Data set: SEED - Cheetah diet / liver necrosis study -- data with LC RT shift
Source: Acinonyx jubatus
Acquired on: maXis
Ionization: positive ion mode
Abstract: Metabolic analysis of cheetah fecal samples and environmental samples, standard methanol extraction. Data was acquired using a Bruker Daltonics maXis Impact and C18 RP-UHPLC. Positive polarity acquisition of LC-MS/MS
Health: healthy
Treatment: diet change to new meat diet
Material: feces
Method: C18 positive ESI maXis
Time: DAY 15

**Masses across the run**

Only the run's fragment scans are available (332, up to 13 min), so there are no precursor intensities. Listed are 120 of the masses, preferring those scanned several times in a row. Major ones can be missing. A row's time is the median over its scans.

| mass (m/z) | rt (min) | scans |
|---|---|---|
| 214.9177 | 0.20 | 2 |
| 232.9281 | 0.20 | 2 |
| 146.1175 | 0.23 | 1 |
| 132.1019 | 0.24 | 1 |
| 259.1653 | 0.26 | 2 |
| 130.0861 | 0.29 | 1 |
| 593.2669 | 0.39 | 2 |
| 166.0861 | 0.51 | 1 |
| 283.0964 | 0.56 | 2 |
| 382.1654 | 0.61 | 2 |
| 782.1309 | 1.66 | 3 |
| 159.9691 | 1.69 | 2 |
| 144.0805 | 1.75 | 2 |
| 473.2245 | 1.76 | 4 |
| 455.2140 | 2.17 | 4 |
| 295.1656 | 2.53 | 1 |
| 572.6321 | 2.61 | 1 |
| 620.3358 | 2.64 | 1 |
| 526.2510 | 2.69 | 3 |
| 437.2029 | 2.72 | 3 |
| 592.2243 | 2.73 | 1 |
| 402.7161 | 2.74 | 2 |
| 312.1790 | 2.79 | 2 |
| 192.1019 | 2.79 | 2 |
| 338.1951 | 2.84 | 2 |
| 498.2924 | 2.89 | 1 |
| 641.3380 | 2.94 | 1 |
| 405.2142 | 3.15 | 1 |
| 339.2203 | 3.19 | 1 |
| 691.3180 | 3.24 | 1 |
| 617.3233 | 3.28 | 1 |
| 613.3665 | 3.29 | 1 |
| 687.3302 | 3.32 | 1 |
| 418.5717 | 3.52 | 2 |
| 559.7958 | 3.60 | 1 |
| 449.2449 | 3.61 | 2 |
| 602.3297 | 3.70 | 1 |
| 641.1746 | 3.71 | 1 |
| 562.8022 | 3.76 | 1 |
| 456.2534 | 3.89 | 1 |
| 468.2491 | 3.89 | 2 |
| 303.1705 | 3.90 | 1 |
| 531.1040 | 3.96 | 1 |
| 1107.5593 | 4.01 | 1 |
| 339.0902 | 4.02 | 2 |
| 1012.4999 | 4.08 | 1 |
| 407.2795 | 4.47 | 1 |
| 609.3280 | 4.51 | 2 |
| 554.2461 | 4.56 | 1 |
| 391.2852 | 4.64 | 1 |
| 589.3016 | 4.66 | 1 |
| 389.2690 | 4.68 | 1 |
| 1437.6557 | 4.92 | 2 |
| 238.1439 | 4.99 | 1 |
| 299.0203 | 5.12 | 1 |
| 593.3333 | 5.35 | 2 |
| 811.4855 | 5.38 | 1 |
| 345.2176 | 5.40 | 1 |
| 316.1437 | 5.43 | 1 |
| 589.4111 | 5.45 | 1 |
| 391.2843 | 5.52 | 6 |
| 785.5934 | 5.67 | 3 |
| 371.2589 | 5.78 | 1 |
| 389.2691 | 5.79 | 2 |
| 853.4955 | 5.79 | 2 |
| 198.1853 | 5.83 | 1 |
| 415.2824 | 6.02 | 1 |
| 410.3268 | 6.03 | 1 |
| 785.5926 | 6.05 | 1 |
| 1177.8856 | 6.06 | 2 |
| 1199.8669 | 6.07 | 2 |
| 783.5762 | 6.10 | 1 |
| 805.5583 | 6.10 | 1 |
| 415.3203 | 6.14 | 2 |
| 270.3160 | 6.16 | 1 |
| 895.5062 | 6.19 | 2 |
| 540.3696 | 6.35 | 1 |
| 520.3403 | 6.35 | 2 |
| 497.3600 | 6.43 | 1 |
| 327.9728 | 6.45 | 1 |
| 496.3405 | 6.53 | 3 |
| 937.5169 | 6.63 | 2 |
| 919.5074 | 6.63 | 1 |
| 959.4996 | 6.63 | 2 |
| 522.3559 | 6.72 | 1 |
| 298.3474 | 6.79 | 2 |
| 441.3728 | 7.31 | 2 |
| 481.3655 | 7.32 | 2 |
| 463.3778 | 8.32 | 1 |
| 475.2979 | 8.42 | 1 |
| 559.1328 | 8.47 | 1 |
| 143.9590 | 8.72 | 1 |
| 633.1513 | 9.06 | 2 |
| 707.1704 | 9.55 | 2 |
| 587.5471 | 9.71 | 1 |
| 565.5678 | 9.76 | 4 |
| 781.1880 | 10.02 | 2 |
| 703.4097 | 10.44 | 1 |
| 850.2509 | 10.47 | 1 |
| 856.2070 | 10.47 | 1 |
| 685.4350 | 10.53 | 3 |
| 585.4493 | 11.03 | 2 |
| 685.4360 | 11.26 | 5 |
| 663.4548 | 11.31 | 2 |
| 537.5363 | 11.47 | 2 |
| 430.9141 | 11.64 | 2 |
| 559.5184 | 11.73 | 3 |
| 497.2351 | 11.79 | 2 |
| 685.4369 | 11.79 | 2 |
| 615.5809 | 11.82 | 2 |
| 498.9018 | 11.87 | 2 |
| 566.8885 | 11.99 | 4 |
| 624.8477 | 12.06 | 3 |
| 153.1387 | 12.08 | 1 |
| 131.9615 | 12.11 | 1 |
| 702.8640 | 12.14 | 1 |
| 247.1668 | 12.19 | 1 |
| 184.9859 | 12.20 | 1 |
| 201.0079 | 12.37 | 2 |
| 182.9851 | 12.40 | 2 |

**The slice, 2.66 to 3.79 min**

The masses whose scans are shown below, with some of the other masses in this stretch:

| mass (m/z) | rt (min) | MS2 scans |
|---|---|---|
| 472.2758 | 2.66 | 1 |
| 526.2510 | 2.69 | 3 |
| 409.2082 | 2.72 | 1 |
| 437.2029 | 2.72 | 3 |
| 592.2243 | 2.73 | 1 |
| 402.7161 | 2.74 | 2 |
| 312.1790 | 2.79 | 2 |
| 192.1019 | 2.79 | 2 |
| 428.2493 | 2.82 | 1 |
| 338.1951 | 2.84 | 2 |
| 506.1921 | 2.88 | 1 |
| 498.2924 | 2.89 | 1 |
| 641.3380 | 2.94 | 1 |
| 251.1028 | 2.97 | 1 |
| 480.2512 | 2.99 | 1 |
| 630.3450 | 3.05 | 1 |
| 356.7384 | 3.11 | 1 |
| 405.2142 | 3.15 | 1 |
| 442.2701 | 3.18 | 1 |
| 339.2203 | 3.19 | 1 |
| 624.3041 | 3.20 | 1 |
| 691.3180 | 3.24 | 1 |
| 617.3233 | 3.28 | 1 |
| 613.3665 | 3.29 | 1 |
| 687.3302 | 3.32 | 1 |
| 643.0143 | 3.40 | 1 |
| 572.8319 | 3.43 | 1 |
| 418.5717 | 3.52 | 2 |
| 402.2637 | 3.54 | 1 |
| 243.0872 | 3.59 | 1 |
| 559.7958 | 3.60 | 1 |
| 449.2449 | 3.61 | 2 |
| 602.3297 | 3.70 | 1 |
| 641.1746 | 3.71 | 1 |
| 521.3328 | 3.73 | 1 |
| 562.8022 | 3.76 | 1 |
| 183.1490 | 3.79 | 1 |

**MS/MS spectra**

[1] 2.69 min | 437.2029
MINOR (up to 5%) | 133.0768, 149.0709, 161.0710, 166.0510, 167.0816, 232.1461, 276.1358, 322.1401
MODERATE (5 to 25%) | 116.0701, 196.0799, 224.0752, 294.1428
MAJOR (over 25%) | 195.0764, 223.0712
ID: Tentative composition C20H29N4O7+.
Annotated peaks: 116.0701 C5H10NO2+; 167.0816 C8H11N2O2+; 195.0764 C9H11N2O3+; 223.0712 C10H11N2O4+

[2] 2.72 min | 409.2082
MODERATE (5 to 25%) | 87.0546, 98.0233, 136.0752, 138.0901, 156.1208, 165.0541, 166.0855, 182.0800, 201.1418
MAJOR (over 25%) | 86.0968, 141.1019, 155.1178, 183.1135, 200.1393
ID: [M+H]+ of C19H28N4O6; a weak lead is Asn-Leu-Tyr, CC(C)CC(NC(=O)C(N)CC(N)=O)C(=O)NC(Cc1ccc(O)cc1)C(=O)O or something close to it.
Structure candidates for C19H28N4O6 [M+H]+, most likely first: Asn-Leu-Tyr, CC(C)CC(NC(=O)C(N)CC(N)=O)C(=O)NC(Cc1ccc(O)cc1)C(=O)O (0.42); Asn-Ile-Tyr, CCC(C)C(NC(=O)C(N)CC(N)=O)C(=O)NC(Cc1ccc(O)cc1)C(=O)O (0.10); something else (0.48)
Annotated peaks: 86.0968 C5H12N+; 87.0546 C3H7N2O+; 98.0233 C4H4NO2+; 136.0752 C8H10NO+; 141.1019 C7H13N2O+; 155.1178 C8H15N2O+; 165.0541 C9H9O3+; 166.0855 C9H12NO2+; 182.0800 C7H10N4O2+•; 183.1135 C9H15N2O2+; 200.1393 C9H18N3O2+

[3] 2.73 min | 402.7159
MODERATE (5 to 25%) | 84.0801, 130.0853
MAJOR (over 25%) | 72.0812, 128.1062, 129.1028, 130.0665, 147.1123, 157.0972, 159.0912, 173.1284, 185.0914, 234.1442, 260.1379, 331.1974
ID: Fragments with one fitting formula: 173.1284 C8H17N2O2+, 159.0912 C10H11N2+, 157.0972 C7H13N2O2+, 147.1123 C6H15N2O2+, 129.1028 C6H13N2O+, 84.0801 C5H10N+, 72.0812 C4H10N+. Possible markers: 159.0912 (tryptophan immonium), 84.0801 (lysine or pipecolate immonium).

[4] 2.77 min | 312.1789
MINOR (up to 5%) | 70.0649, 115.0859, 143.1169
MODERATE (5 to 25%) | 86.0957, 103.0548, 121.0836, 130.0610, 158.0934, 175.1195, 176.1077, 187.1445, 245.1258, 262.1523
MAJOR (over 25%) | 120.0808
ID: Fragments with one fitting formula: 120.0808 C8H10N+, 103.0548 C8H7+, 86.0957 C5H12N+. Possible markers: 120.0808 (phenylalanine immonium).

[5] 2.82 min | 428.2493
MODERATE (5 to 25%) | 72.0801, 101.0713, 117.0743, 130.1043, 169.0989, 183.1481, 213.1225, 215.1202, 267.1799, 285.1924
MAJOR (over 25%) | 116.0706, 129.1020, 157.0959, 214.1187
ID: [M+H]+ of C19H33N5O6; a weak lead is CC(C)C(NC(=O)CN)C(=O)NCC(=O)NC(C(=O)N1CCCC1C(=O)O)C(C)C or something close to it.
Annotated peaks: 72.0801 C4H10N+; 101.0713 C4H9N2O+; 116.0706 C5H10NO2+; 129.1020 C6H13N2O+; 213.1225 C10H17N2O3+; 214.1187 C9H16N3O3+; 267.1799 C12H27O6+ (loss of C7H7N5); 285.1924 C13H25N4O3+ (loss of C6H9NO3)

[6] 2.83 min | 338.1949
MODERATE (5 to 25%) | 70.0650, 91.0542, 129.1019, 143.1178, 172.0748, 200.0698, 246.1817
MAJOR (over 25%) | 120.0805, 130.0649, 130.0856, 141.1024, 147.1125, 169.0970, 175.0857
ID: Fragments with one fitting formula: 147.1125 C6H15N2O2+, 143.1178 C7H15N2O+, 141.1024 C7H13N2O+, 130.0649 C9H8N+, 120.0805 C8H10N+, 91.0542 C7H7+, 70.0650 C4H8N+. Possible markers: 130.0649 (indole methylene), 120.0805 (phenylalanine immonium), 91.0542 (benzyl or tropylium).

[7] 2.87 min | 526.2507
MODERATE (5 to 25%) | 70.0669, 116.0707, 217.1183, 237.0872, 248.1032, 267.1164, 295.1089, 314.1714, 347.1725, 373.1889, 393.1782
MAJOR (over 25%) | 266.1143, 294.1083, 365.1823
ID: Fragments with one fitting formula: 116.0707 C5H10NO2+.

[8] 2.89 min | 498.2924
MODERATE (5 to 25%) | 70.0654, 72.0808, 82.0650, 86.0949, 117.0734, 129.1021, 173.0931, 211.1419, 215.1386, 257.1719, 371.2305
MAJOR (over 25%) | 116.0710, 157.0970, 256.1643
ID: Likely formula C23H39N5O7 ([M+H]+, ion C23H40N5O7+). Likely class: Carboxylic acids and derivatives.
Annotated peaks: 70.0654 C4H8N+; 72.0808 C4H10N+; 82.0650 C5H8N+; 116.0710 C5H10NO2+; 129.1021 C6H13N2O+; 157.0970 C7H13N2O2+; 211.1419 C9H17N5O+•; 215.1386 C10H19N2O3+; 256.1643 C12H22N3O3+

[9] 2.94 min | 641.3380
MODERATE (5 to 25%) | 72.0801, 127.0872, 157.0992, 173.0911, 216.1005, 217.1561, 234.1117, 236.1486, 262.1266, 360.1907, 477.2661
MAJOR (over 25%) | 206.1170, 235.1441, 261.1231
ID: Fragments with one fitting formula: 127.0872 C6H11N2O+, 72.0801 C4H10N+.

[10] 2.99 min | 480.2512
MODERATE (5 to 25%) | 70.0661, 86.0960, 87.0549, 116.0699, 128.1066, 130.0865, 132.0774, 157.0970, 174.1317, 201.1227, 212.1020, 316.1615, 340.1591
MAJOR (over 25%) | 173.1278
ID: Fragments with one fitting formula: 130.0865 C6H12NO2+, 116.0699 C5H10NO2+, 87.0549 C3H7N2O+, 86.0960 C5H12N+. Possible markers: 86.0960 (leucine or isoleucine immonium).

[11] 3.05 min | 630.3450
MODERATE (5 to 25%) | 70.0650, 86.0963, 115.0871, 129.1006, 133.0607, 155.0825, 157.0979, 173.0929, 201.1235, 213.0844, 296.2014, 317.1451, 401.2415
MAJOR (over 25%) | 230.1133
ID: Likely formula C27H47N7O10 ([M+H]+, ion C27H48N7O10+). A better scan would help confirm this.
Annotated peaks: 70.0650 C4H8N+; 86.0963 C5H12N+; 115.0871 C5H11N2O+; 133.0607 C4H9N2O3+; 157.0979 C7H13N2O2+; 173.0929 C7H13N2O3+; 201.1235 C9H17N2O3+; 230.1133 C9H16N3O4+; 296.2014 C20H26NO+

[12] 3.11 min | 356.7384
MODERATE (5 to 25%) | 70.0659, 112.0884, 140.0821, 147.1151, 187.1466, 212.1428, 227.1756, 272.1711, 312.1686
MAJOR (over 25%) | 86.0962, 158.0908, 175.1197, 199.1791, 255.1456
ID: Fragments with one fitting formula: 86.0962 C5H12N+, 70.0659 C4H8N+. Possible markers: 86.0962 (leucine or isoleucine immonium), 70.0659 (proline immonium).

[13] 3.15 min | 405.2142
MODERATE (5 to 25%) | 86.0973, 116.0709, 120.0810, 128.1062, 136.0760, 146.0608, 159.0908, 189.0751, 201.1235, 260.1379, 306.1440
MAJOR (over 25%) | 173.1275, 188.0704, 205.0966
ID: Likely CC(C)C(N)C(=O)NC(C(=O)NC(Cc1c[nH]c2ccccc12)C(=O)O)C(C)O or a close isomer (C20H28N4O5, [M+H]+).
Annotated peaks: 86.0973 C5H12N+; 116.0709 C5H10NO2+; 120.0810 C8H10N+; 128.1062 C7H14NO+; 136.0760 C8H10NO+; 146.0608 C9H8NO+; 159.0908 C10H11N2+; 173.1275 C8H17N2O2+; 188.0704 C11H10NO2+; 201.1235 C9H17N2O3+; 205.0966 C11H13N2O2+; 306.1440 C15H20N3O4+ (loss of C5H9NO)

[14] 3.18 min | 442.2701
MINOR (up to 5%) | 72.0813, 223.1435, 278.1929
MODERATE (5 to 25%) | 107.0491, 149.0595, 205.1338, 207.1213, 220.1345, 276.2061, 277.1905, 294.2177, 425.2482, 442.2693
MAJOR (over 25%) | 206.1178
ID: Likely formula C25H35N3O4 ([M+H]+, ion C25H36N3O4+).
Structure candidates for C25H35N3O4 [M+H]+, most likely first: NCCCCN(CCCNC(=O)CCc1ccc(O)cc1)C(=O)CCc1ccc(O)cc1 (in silico) (0.11); O=C(CCc1ccc(O)cc1)NCCCCNCCCNC(=O)CCc1ccc(O)cc1 (in silico) (0.05); something else (0.84)
Annotated peaks: 72.0813 C4H10N+; 107.0491 C7H7O+; 149.0595 C9H9O2+; 205.1338 C12H17N2O+; 206.1178 C12H16NO2+; 276.2061 C16H26N3O+ (loss of C9H10O3); 277.1905 C16H25N2O2+ (loss of C9H11NO2); 294.2177 C16H28N3O2+ (loss of C9H8O2); 442.2693 precursor

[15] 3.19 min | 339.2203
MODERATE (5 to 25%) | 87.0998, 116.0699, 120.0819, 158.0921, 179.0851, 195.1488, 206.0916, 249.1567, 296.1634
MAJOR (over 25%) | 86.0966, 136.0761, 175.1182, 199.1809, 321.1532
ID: Fragments with one fitting formula: 136.0761 C8H10NO+, 116.0699 C5H10NO2+, 86.0966 C5H12N+. Possible markers: 136.0761 (tyrosine immonium), 86.0966 (leucine or isoleucine immonium).

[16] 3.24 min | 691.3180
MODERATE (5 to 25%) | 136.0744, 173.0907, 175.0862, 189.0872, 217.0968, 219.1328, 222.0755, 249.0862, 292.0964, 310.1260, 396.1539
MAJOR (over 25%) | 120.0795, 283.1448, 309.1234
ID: Tentative composition C33H47N4O12+.
Annotated peaks: 136.0744 C6H8N4+•; 175.0862 C10H11N2O+; 189.0872 C7H13N2O4+; 217.0968 C12H13N2O2+; 219.1328 C9H19N2O4+; 222.0755 C11H12NO4+; 249.0862 C12H13N2O4+; 283.1448 C17H19N2O2+; 292.0964 C18H14NO3+; 309.1234 C18H17N2O3+; 396.1539 C21H22N3O5+

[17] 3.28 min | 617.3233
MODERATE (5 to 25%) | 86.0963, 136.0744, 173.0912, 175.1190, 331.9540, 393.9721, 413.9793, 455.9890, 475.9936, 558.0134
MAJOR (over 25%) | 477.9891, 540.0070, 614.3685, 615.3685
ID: Fragments with one fitting formula: 173.0912 C7H13N2O3+, 86.0963 C5H12N+.

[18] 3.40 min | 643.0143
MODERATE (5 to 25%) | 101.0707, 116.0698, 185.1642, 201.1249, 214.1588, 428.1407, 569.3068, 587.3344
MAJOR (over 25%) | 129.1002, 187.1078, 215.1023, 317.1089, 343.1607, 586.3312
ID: Fragments with one fitting formula: 116.0698 C5H10NO2+, 101.0707 C4H9N2O+.

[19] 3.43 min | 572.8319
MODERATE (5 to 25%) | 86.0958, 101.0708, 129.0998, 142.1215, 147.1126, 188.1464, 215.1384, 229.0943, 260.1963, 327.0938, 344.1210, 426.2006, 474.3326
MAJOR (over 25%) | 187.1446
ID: Fragments with one fitting formula: 147.1126 C6H15N2O2+, 101.0708 C4H9N2O+, 86.0958 C5H12N+.

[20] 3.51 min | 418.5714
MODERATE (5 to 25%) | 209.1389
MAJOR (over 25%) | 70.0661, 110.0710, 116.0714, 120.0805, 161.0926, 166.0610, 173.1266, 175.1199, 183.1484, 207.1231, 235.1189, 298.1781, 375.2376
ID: Fragments with one fitting formula: 120.0805 C8H10N+, 116.0714 C5H10NO2+, 110.0710 C5H8N3+. Possible markers: 120.0805 (phenylalanine immonium), 110.0710 (histidine immonium).

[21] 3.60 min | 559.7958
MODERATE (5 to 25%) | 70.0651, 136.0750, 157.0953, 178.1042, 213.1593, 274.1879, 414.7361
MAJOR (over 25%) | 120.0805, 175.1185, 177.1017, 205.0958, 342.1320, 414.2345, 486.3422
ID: Fragments with one fitting formula: 120.0805 C8H10N+, 70.0651 C4H8N+. Possible markers: 120.0805 (phenylalanine immonium), 70.0651 (proline immonium).

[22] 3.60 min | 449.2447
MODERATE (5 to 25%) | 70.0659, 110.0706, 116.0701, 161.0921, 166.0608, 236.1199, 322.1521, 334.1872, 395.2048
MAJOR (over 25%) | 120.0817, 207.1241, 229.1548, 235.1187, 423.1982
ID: Reads as magnesium adduct ion (MgC17H37N4O8+).

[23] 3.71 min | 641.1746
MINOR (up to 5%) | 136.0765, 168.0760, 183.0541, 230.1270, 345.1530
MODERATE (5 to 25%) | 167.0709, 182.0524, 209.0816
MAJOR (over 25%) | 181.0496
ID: Tentative composition C28H33O17+.
Annotated peaks: 167.0709 C9H11O3+; 181.0496 C9H9O4+; 209.0816 C11H13O4+

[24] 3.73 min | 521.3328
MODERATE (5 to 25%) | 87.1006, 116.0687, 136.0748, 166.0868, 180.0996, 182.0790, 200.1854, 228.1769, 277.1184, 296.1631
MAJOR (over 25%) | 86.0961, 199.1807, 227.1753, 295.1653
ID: Likely formula C27H44N4O6 ([M+H]+, ion C27H45N4O6+). A better scan would help confirm this.
Annotated peaks: 86.0961 C5H12N+; 136.0748 C8H10NO+; 166.0868 C9H12NO2+; 199.1807 C11H23N2O+; 227.1753 C12H23N2O2+; 277.1184 C14H17N2O4+; 295.1653 C15H23N2O4+

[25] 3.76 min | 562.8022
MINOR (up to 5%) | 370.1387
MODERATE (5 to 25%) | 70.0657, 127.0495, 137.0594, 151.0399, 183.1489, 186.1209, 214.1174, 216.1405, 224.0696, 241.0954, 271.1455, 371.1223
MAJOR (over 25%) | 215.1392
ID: Fragments with one fitting formula: 127.0495 C5H7N2O2+, 70.0657 C4H8N+.

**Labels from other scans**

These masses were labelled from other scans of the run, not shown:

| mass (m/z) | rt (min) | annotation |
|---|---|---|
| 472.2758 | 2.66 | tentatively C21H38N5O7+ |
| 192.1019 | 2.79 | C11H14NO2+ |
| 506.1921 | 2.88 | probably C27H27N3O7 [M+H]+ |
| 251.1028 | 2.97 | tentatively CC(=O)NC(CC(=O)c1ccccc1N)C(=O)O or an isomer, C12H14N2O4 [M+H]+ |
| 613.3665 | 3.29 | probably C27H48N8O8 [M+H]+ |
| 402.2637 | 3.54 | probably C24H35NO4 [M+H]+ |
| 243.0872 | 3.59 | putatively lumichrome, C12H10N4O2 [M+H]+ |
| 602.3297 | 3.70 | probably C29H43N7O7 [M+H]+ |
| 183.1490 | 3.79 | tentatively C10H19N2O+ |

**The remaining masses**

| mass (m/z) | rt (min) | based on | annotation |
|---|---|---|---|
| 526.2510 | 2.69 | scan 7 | unlabelled |
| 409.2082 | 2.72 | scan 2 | tentatively Asn-Leu-Tyr or an isomer, C19H28N4O6 [M+H]+ |
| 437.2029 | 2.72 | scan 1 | tentatively C20H29N4O7+ |
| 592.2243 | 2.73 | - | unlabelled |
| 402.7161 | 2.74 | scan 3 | unlabelled |
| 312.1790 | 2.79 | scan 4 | unlabelled |
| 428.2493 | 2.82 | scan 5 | tentatively CC(C)C(NC(=O)CN)C(=O)NCC(=O)NC(C(=O)N1CCCC1C(=O)O)C(C)C or an isomer, C19H33N5O6 [M+H]+ |
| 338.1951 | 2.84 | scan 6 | unlabelled |
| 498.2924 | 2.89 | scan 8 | probably C23H39N5O7 [M+H]+ |
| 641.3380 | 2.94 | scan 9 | unlabelled |
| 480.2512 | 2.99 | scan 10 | unlabelled |
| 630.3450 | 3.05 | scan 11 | probably C27H47N7O10 [M+H]+ |
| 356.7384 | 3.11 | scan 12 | unlabelled |
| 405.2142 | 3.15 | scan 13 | likely CC(C)C(N)C(=O)NC(C(=O)NC(Cc1c[nH]c2ccccc12)C(=O)O)C(C)O or an isomer, C20H28N4O5 [M+H]+ |
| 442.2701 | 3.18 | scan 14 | probably C25H35N3O4 [M+H]+ |
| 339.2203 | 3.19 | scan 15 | unlabelled |
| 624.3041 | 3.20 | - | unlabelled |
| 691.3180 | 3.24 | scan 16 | tentatively C33H47N4O12+ |
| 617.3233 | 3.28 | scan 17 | unlabelled |
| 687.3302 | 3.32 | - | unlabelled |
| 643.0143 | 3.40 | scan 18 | unlabelled |
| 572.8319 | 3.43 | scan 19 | unlabelled |
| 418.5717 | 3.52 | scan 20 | unlabelled |
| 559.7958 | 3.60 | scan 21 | unlabelled |
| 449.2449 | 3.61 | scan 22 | probably a magnesium adduct ion |
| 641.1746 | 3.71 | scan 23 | tentatively C28H33O17+ |
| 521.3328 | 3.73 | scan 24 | probably C27H44N4O6 [M+H]+ |
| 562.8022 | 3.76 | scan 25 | unlabelled |